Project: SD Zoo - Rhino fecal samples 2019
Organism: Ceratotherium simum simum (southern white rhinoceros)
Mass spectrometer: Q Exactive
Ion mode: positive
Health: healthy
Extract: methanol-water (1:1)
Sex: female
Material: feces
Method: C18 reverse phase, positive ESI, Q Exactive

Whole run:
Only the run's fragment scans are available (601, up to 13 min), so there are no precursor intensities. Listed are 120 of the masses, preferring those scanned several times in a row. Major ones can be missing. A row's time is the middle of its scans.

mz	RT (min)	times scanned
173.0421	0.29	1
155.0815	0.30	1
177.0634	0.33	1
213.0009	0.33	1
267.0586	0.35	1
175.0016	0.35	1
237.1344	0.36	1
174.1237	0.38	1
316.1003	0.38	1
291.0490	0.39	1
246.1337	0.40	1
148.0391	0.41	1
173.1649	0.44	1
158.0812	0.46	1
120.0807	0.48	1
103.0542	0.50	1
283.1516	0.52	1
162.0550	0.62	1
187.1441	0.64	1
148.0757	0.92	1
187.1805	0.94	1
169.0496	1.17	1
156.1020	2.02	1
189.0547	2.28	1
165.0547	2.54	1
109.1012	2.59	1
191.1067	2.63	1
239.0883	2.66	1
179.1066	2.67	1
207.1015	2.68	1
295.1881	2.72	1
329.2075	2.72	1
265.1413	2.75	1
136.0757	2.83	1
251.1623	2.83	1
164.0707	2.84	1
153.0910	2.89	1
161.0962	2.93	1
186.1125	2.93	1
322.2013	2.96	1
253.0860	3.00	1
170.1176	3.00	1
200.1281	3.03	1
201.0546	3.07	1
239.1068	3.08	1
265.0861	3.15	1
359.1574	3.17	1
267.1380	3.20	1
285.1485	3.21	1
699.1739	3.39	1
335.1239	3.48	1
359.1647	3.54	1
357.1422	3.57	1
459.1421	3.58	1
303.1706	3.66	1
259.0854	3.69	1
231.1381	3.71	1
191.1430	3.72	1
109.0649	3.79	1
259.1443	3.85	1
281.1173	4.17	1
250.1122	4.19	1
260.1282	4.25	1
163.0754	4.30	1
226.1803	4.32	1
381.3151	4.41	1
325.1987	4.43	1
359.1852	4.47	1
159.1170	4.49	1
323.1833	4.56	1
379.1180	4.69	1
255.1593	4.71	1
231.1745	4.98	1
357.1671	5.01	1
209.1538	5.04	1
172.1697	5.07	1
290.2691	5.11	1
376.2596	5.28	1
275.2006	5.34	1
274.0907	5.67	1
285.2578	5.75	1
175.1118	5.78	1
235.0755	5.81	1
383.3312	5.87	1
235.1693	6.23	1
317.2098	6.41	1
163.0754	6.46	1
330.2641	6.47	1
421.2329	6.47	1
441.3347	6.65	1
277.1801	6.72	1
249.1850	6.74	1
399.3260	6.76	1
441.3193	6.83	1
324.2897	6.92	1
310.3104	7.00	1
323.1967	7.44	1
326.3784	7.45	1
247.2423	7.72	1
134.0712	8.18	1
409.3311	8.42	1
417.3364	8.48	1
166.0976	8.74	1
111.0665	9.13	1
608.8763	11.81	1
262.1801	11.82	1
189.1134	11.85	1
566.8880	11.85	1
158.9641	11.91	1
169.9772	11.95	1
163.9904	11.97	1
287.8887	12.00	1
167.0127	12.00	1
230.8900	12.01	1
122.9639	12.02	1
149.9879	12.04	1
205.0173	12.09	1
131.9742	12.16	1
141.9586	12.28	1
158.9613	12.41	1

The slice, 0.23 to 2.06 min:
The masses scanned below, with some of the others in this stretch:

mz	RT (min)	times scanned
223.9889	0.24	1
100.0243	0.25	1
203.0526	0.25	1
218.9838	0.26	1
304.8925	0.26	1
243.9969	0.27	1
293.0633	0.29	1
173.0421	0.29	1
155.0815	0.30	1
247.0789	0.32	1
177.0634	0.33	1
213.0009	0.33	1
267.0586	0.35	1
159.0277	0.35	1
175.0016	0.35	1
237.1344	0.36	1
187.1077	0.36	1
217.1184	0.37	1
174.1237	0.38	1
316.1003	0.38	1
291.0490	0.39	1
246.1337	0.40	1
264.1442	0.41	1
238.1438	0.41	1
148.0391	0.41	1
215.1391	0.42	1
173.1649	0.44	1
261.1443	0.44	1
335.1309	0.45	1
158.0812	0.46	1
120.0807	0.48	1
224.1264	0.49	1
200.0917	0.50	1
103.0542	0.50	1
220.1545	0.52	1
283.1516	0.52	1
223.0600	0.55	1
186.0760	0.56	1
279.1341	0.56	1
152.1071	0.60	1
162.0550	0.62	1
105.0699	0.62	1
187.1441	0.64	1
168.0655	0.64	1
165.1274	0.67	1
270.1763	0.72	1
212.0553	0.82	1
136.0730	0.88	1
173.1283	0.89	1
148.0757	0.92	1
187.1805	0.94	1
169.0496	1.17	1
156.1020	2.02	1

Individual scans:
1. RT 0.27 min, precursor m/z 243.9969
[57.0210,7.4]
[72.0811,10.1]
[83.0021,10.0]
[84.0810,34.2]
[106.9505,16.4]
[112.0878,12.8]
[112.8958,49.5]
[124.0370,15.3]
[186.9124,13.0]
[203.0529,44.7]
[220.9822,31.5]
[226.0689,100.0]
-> Not annotated.

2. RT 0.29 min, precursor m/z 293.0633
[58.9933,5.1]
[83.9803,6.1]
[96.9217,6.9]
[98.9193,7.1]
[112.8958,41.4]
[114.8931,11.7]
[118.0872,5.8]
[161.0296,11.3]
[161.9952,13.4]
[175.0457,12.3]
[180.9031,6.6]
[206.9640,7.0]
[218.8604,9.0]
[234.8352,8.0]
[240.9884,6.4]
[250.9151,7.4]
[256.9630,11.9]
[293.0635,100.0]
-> Reads as inorganic or metal-containing ion. (p = 0.65)

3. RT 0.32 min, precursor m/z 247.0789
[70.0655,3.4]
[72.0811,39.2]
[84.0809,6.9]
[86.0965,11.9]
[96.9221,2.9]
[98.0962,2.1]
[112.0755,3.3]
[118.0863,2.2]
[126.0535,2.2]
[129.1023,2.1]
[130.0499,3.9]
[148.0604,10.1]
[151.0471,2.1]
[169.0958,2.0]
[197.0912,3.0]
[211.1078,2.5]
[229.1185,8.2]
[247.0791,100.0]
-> Small ions: 130.0499 C5H8NO3+, 112.0755 C6H10NO+, 84.0809 C5H10N+, 72.0811 C4H10N+, 70.0655 C4H8N+. Commonly read as 84.0809 (lysine or pipecolate immonium), though other structures fit.

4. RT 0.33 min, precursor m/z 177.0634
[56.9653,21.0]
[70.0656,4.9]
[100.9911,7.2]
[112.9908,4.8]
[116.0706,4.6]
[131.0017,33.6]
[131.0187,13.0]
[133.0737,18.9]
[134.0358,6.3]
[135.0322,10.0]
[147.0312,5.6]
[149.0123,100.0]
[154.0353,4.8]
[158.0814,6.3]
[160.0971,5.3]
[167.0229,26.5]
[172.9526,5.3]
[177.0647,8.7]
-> Ion formula C7H10N2NaO2+; adduct and structure open. Another ion of the same compound would help confirm this. Much of the strong signal is not assigned to this ion.

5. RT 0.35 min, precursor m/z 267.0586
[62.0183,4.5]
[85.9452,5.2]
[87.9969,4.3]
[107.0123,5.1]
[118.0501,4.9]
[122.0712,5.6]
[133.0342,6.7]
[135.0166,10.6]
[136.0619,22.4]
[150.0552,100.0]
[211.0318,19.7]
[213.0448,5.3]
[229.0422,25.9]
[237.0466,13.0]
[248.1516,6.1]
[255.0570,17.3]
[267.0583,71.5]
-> Best ion formula, uncertain: C9H12N2NaO6+. Another ion of the same compound would help confirm this. (p = 0.67).
Assigned peaks:
- m/z 267.0583 C9H12N2NaO6+ precursor
- m/z 211.0318 C6H8N2NaO5+ (loss of C3H4O)
- m/z 150.0552 C8H8NO2+ (loss of CH4NNaO4)
- m/z 135.0166 C4H4N2NaO2+ (loss of C5H8O4)
- m/z 118.0501 C4H8NO3+ (loss of C5H4NNaO3)

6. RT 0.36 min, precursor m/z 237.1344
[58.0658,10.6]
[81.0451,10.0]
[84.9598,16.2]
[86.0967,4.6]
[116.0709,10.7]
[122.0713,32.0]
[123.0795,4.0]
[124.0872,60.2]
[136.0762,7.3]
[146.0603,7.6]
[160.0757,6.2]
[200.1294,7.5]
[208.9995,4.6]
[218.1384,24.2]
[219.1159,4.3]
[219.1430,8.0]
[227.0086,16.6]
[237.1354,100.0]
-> Small ions: 136.0762 C8H10NO+, 124.0872 C6H10N3+, 122.0713 C6H8N3+, 116.0709 C5H10NO2+, 86.0967 C5H12N+, 81.0451 C4H5N2+.

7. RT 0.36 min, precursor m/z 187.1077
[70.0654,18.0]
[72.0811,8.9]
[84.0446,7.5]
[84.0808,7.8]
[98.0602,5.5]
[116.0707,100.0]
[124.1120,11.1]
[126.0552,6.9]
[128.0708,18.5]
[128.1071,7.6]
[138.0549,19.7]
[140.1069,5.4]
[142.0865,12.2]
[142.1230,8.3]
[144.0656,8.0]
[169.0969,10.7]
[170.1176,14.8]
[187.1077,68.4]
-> Ion C8H15N2O3+, likely [M+H]+ of C8H14N2O3; structure open. (p = 0.71). Likely class: Carboxylic acids and derivatives.
Structure candidates for C8H14N2O3 [M+H]+, most likely first:
- Alanyl-proline, CC(N)C(=O)N1CCCC1C(=O)O, p=0.27
- something else, p=0.73
Assigned peaks:
- m/z 187.1077 C8H15N2O3+ precursor
- m/z 169.0969 C8H13N2O2+ (loss of H2O)
- m/z 144.0656 C6H10NO3+ (loss of C2H5N)
- m/z 142.0865 C7H12NO2+ (loss of CH3NO)
- m/z 138.0549 C7H8NO2+
- m/z 128.1071 C7H14NO+ (loss of CHNO2)
- m/z 128.0708 C6H10NO2+ (loss of C2H5NO)
- m/z 126.0552 C6H8NO2+ (loss of C2H7NO)
- m/z 116.0707 C5H10NO2+ (loss of C3H5NO)
- m/z 98.0602 C5H8NO+ (loss of C3H7NO2)
- m/z 84.0808 C5H10N+ (loss of C3H5NO3)
- m/z 84.0446 C4H6NO+ (loss of C4H9NO2)
- m/z 72.0811 C4H10N+ (loss of C4H5NO3)
- m/z 70.0654 C4H8N+ (loss of C4H7NO3)

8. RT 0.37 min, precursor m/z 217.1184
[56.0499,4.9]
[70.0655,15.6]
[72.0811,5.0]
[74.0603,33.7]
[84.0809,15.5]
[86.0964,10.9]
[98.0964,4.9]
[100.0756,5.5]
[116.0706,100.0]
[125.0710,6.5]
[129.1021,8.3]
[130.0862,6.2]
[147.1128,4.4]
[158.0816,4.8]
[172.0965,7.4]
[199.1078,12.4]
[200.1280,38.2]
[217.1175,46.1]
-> Ion C9H17N2O4+, likely [M+H]+ of C9H16N2O4; structure open. (p = 0.97).
Structure candidates for C9H16N2O4 [M+H]+, most likely first:
- H-thr-pro-oh, CC(O)C(N)C(=O)N1CCCC1C(=O)O, p=0.46
- something else, p=0.54
Assigned peaks:
- m/z 217.1175 C9H17N2O4+ precursor
- m/z 199.1078 C9H15N2O3+ (loss of H2O)
- m/z 172.0965 C8H14NO3+ (loss of CH3NO)
- m/z 158.0816 C7H12NO3+ (loss of C2H5NO)
- m/z 147.1128 C6H15N2O2+ (loss of C3H2O2)
- m/z 130.0862 C6H12NO2+ (loss of C3H5NO2)
- m/z 129.1021 C6H13N2O+ (loss of C3H4O3)
- m/z 125.0710 C6H9N2O+ (loss of C3H8O3)
- m/z 116.0706 C5H10NO2+ (loss of C4H7NO2)
- m/z 100.0756 C5H10NO+ (loss of C4H7NO3)
- m/z 98.0964 C6H12N+ (loss of C3H5NO4)
- m/z 86.0964 C5H12N+ (loss of C4H5NO4)
- m/z 84.0809 C5H10N+ (loss of C4H7NO4)
- m/z 74.0603 C3H8NO+ (loss of C6H9NO3)
- m/z 72.0811 C4H10N+ (loss of C5H7NO4)
- m/z 70.0655 C4H8N+ (loss of C5H9NO4)
- m/z 56.0499 C3H6N+ (loss of C6H11NO4)

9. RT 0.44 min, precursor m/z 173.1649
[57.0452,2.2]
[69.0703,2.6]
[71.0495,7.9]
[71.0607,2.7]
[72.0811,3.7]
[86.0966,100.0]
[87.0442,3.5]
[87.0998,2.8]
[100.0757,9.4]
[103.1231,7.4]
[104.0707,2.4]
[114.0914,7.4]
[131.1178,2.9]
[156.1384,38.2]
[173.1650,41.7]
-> Ion C9H21N2O+, likely [M+H]+ of C9H20N2O; structure open. (p = 0.99).
Structure candidates for C9H20N2O [M+H]+, most likely first:
- N-(5-aminopentyl)butanamide, CCCC(=O)NCCCCCN (in silico), p=0.11
- N-(5-aminopentyl)-2-methylpropanamide, CC(C)C(=O)NCCCCCN, p=0.05
- something else, p=0.84
Assigned peaks:
- m/z 173.1650 C9H21N2O+ precursor
- m/z 156.1384 C9H18NO+ (loss of NH3)
- m/z 114.0914 C6H12NO+ (loss of C3H9N)
- m/z 103.1231 C5H15N2+ (loss of C4H6O)
- m/z 100.0757 C5H10NO+ (loss of C4H11N)
- m/z 86.0966 C5H12N+ (loss of C4H9NO)
- m/z 71.0495 C4H7O+ (loss of C5H14N2)

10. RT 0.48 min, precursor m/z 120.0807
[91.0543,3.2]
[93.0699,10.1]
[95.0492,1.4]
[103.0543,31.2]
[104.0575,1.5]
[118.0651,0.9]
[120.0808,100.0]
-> Ion formula C8H10N+; adduct and structure open. (p = 1.00).
Assigned peaks:
- m/z 120.0808 C8H10N+ precursor
- m/z 103.0543 C8H7+ (loss of NH3)
- m/z 93.0699 C7H9+ (loss of HCN)
- m/z 91.0543 C7H7+ (loss of CH3N)

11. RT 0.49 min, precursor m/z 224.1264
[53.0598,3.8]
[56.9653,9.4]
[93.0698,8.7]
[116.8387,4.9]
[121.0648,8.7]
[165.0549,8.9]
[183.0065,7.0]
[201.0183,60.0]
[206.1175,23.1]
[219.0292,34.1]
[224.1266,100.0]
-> Best ion formula, uncertain: C10H19NNaO3+. Another ion of the same compound would help confirm this.

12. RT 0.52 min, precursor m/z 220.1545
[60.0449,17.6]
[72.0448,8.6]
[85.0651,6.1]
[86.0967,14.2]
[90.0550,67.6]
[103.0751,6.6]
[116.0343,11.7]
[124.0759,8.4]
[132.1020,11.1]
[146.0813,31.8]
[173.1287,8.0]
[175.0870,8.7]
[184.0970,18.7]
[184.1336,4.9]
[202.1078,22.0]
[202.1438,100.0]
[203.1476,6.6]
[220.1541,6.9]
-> Ion C10H22NO4+, likely [M+H]+ of C10H21NO4; structure open. (p = 0.96).
Assigned peaks:
- m/z 220.1541 C10H22NO4+ precursor
- m/z 202.1438 C10H20NO3+ (loss of H2O)
- m/z 184.1336 C10H18NO2+ (loss of 2 H2O)
- m/z 146.0813 C6H12NO3+ (loss of C4H10O)
- m/z 132.1020 C6H14NO2+ (loss of C4H8O2)
- m/z 124.0759 C7H10NO+
- m/z 116.0343 C4H6NO3+
- m/z 103.0751 C5H11O2+ (loss of C5H11NO2)
- m/z 90.0550 C3H8NO2+ (loss of C7H14O2)
- m/z 86.0967 C5H12N+ (loss of C5H10O4)
- m/z 85.0651 C5H9O+ (loss of C5H13NO3)
- m/z 72.0448 C3H6NO+ (loss of C7H16O3)
- m/z 60.0449 C2H6NO+ (loss of C8H16O3)

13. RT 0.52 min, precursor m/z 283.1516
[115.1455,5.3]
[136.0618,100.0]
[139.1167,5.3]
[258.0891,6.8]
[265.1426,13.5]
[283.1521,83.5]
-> Best ion formula, uncertain: C11H19N6O3+. Another ion of the same compound would help confirm this. (p = 0.72).
Assigned peaks:
- m/z 283.1521 C11H19N6O3+ precursor
- m/z 136.0618 C5H6N5+ (loss of C6H13NO3)

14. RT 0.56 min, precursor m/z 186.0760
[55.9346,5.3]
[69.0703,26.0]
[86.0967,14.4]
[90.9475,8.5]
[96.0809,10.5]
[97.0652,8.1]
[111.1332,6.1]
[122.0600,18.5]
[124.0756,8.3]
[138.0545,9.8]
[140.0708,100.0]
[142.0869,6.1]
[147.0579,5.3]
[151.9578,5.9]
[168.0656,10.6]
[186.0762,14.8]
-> Ion formula C8H12NO4+; adduct and structure open. (p = 1.00).
Assigned peaks:
- m/z 186.0762 C8H12NO4+ precursor
- m/z 168.0656 C8H10NO3+ (loss of H2O)
- m/z 142.0869 C7H12NO2+ (loss of CO2)
- m/z 140.0708 C7H10NO2+ (loss of CH2O2)
- m/z 138.0545 C7H8NO2+ (loss of CH4O2)
- m/z 124.0756 C7H10NO+ (loss of CH2O3)
- m/z 122.0600 C7H8NO+ (loss of CH2O2 + H2O)
- m/z 97.0652 C6H9O+ (loss of C2H3NO3)
- m/z 96.0809 C6H10N+ (loss of C2H2O4)
- m/z 86.0967 C5H12N+ (loss of C3O4)
- m/z 69.0703 C5H9+ (loss of C3H3NO4)

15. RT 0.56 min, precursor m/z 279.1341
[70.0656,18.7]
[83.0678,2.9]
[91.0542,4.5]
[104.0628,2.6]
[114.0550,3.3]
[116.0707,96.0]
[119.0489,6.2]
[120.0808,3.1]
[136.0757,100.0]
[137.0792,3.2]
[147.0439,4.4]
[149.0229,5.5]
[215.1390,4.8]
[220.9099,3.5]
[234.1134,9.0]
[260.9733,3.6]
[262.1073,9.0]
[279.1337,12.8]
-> Neutral formula C14H18N2O4 ([M+H]+); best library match tyrosyl-proline, SMILES NC(Cc1ccc(O)cc1)C(=O)N1CCCC1C(=O)O.
Assigned peaks:
- m/z 279.1337 C14H19N2O4+ precursor
- m/z 262.1073 C14H16NO4+ (loss of NH3)
- m/z 234.1134 C13H16NO3+ (loss of CH3NO)
- m/z 149.0229 C8H5O3+ (loss of C6H14N2O)
- m/z 147.0439 C9H7O2+ (loss of C5H12N2O2)
- m/z 136.0757 C8H10NO+ tyrosine immonium
- m/z 120.0808 C8H10N+ phenylalanine immonium
- m/z 119.0489 C8H7O+ (loss of C6H12N2O3)
- m/z 116.0707 C5H10NO2+ from *N1CCCC1C(=O)O
- m/z 114.0550 C5H8NO2+ from *N1CCCC1C(=O)O
- m/z 91.0542 C7H7+ benzyl/tropylium
- m/z 70.0656 C4H8N+ pyrrolinium (proline/pyrrolidine immonium)

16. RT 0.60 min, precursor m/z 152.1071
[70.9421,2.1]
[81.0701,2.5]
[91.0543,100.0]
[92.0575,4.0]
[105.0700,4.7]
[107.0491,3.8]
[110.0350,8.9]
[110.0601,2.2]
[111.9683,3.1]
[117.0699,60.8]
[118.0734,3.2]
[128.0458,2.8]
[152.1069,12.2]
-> Ion formula C9H14NO+; adduct and structure open. (p = 1.00).
Assigned peaks:
- m/z 152.1069 C9H14NO+ precursor
- m/z 117.0699 C9H9+ (loss of H2O + NH3)
- m/z 105.0700 C8H9+ (loss of CH5NO)
- m/z 91.0543 C7H7+ (loss of C2H7NO)

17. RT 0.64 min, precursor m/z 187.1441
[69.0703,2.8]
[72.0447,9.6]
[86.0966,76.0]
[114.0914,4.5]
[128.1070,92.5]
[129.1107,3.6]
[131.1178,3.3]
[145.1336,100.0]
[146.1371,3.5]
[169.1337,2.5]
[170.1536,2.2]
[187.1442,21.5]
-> N-(5-acetamidopentyl)acetamide, C9H18N2O2, [M+H]+, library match (level 2). SMILES CC(=O)NCCCCCNC(C)=O.
Assigned peaks:
- m/z 187.1442 C9H19N2O2+ precursor
- m/z 169.1337 C9H17N2O+ (loss of H2O)
- m/z 145.1336 C7H17N2O+ (loss of C2H2O)
- m/z 131.1178 C6H15N2O+ (loss of C3H4O)
- m/z 128.1070 C7H14NO+ from *CCCCCNC(C)=O
- m/z 114.0914 C6H12NO+ from *CCCCNC(C)=O
- m/z 86.0966 C5H12N+ (loss of C4H7NO2)
- m/z 72.0447 C3H6NO+ (loss of C6H13NO)
- m/z 69.0703 C5H9+ (loss of C4H10N2O2)

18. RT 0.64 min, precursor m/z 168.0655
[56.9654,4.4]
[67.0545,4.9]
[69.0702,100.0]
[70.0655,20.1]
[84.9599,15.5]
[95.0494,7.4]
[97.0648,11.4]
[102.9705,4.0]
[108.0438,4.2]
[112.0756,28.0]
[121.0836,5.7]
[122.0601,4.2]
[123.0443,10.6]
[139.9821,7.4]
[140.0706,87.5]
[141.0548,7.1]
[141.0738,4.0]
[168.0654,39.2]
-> Ion formula C8H10NO3+; adduct and structure open. (p = 0.99).
Assigned peaks:
- m/z 168.0654 C8H10NO3+ precursor
- m/z 141.0548 C7H9O3+ (loss of HCN)
- m/z 140.0706 C7H10NO2+ (loss of CO)
- m/z 123.0443 C7H7O2+ (loss of CH3NO)
- m/z 122.0601 C7H8NO+ (loss of CH2O2)
- m/z 112.0756 C6H10NO+ (loss of C2O2)
- m/z 108.0438 C6H6NO+ (loss of C2H4O2)
- m/z 97.0648 C6H9O+ (loss of C2HNO2)
- m/z 95.0494 C6H7O+ (loss of C2H3NO2)
- m/z 70.0655 C4H8N+ (loss of C4H2O3)
- m/z 69.0702 C5H9+ (loss of C3HNO3)
- m/z 67.0545 C5H7+ (loss of C3H3NO3)

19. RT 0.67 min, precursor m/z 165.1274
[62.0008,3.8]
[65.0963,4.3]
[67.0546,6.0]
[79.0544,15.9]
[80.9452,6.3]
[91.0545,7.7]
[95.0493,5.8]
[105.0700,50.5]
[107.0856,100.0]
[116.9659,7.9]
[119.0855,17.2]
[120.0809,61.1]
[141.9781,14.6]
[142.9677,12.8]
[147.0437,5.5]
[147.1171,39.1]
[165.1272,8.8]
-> Losses from the precursor: H2O to 147.1171, C2H6O to 119.0855. Small ions: 147.1171 C11H15+, 120.0809 C8H10N+, 119.0855 C9H11+, 107.0856 C8H11+, 105.0700 C8H9+, 95.0493 C6H7O+, 91.0545 C7H7+, 79.0544 C6H7+, 67.0546 C5H7+. Commonly read as 120.0809 (phenylalanine immonium), though other structures fit.

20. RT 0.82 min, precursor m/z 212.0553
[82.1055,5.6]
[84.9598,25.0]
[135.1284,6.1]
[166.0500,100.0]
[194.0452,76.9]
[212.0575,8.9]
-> Ion C9H10NO5+, likely [M+H]+ of C9H9NO5; structure open. (p = 0.96).
Structure candidates for C9H9NO5 [M+H]+, most likely first:
- DIMBOA, COc1ccc2c(c1)OC(O)C(=O)N2O, p=0.14
- something else, p=0.86
Assigned peaks:
- m/z 212.0575 C9H10NO5+ precursor
- m/z 194.0452 C9H8NO4+ (loss of H2O)
- m/z 166.0500 C8H8NO3+ (loss of CH2O2)

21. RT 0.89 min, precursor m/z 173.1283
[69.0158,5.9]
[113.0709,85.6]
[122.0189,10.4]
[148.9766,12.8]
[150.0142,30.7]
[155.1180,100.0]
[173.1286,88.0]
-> Ion C8H17N2O2+, likely [M+H]+ of C8H16N2O2; structure open. (p = 0.99).
Structure candidates for C8H16N2O2 [M+H]+, most likely first:
- 1-(3-hydroxybutyl)-1,3-diazinan-2-one, CC(O)CCN1CCCNC1=O, p=0.21
- something else, p=0.79
Assigned peaks:
- m/z 173.1286 C8H17N2O2+ precursor
- m/z 155.1180 C8H15N2O+ (loss of H2O)
- m/z 113.0709 C5H9N2O+ (loss of C3H8O)

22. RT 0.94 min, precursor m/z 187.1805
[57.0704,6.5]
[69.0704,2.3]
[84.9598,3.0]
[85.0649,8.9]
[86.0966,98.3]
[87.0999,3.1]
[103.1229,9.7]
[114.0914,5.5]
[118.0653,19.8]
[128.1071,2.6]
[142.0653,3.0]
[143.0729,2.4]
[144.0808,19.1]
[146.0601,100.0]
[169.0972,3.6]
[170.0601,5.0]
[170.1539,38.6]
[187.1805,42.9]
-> Ion C10H23N2O+, likely [M+H]+ of C10H22N2O; structure open.

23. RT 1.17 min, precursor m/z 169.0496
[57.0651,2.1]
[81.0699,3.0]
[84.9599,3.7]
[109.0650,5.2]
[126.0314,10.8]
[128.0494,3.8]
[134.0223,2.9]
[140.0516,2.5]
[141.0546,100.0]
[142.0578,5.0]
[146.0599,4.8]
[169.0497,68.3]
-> Ion C8H9O4+, likely [M+H]+ of C8H8O4; structure open. (p = 0.93).
Structure candidates for C8H8O4 [M+H]+, most likely first:
- 3-methoxy-6-methylcyclohex-5-ene-1,2,4-trione, COC1C(=O)C=C(C)C(=O)C1=O, p=0.11
- something else, p=0.89
Assigned peaks:
- m/z 169.0497 C8H9O4+ precursor
- m/z 141.0546 C7H9O3+ (loss of CO)
- m/z 126.0314 C6H6O3+•

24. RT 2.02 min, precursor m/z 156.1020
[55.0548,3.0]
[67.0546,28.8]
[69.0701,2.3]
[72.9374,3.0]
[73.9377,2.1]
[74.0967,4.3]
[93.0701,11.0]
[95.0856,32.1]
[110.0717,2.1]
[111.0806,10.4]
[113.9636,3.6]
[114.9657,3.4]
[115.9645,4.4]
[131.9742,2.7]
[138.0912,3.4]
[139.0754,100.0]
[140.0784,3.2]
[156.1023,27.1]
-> Ion formula C8H14NO2+; adduct and structure open. (p = 0.99).
Assigned peaks:
- m/z 156.1023 C8H14NO2+ precursor
- m/z 139.0754 C8H11O2+ (loss of NH3)
- m/z 111.0806 C7H11O+ (loss of CH3NO)
- m/z 95.0856 C7H11+ (loss of CH3NO2)
- m/z 93.0701 C7H9+ (loss of CH5NO2)
- m/z 74.0967 C4H12N+ (loss of C4H2O2)
- m/z 67.0546 C5H7+ (loss of C3H7NO2)

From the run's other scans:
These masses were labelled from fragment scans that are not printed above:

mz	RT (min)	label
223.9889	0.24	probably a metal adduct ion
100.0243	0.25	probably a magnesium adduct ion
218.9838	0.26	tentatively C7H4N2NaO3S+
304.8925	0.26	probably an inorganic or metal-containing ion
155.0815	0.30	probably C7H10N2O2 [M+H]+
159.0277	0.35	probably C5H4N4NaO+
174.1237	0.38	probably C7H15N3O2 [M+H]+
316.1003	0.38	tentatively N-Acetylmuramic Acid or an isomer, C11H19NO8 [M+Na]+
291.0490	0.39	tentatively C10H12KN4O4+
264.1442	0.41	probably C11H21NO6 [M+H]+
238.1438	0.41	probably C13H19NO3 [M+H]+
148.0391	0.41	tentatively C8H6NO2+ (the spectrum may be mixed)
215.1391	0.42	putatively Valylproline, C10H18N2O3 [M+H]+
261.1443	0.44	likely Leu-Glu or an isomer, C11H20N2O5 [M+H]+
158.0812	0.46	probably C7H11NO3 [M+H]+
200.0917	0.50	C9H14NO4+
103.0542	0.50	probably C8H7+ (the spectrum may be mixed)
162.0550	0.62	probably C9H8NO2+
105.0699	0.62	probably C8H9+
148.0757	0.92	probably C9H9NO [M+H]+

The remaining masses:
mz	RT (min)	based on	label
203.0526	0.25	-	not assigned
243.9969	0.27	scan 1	not assigned
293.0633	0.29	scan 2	probably an inorganic or metal-containing ion
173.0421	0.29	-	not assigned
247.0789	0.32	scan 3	not assigned
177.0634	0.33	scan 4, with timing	probably [M+Na]+ of the molecule that gives 155.0815 (C7H10N2O2)
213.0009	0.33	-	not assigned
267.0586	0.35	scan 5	tentatively C9H12N2NaO6+
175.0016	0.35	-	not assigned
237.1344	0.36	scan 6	not assigned
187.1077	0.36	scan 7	probably C8H14N2O3 [M+H]+
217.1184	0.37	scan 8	probably C9H16N2O4 [M+H]+
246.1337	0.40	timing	probably [M+H-H2O]+ of the molecule that gives 264.1442 (C11H21NO6)
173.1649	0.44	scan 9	probably C9H20N2O [M+H]+
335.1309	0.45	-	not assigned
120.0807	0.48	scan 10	C8H10N+
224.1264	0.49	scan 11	tentatively C10H19NNaO3+
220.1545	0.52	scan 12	probably C10H21NO4 [M+H]+
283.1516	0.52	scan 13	tentatively C11H19N6O3+
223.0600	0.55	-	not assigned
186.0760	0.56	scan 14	C8H12NO4+
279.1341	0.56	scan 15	putatively tyrosyl-proline, C14H18N2O4 [M+H]+
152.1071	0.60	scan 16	C9H14NO+
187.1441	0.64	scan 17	putatively N-(5-acetamidopentyl)acetamide, C9H18N2O2 [M+H]+
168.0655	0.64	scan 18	C8H10NO3+
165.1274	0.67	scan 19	not assigned
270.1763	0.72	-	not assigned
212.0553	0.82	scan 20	probably C9H9NO5 [M+H]+
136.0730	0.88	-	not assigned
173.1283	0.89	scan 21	probably C8H16N2O2 [M+H]+
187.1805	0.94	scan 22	probably C10H22N2O [M+H]+
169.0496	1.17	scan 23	probably C8H8O4 [M+H]+
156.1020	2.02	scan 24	C8H14NO2+

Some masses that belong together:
- At 0.30 min, 2 masses probably come from one molecule, C7H10N2O2: 155.0815 [M+H]+ and 177.0634 [M+Na]+.
- At 0.41 min, 2 masses probably come from one molecule, C11H21NO6: 264.1442 [M+H]+ and 246.1337 [M+H-H2O]+.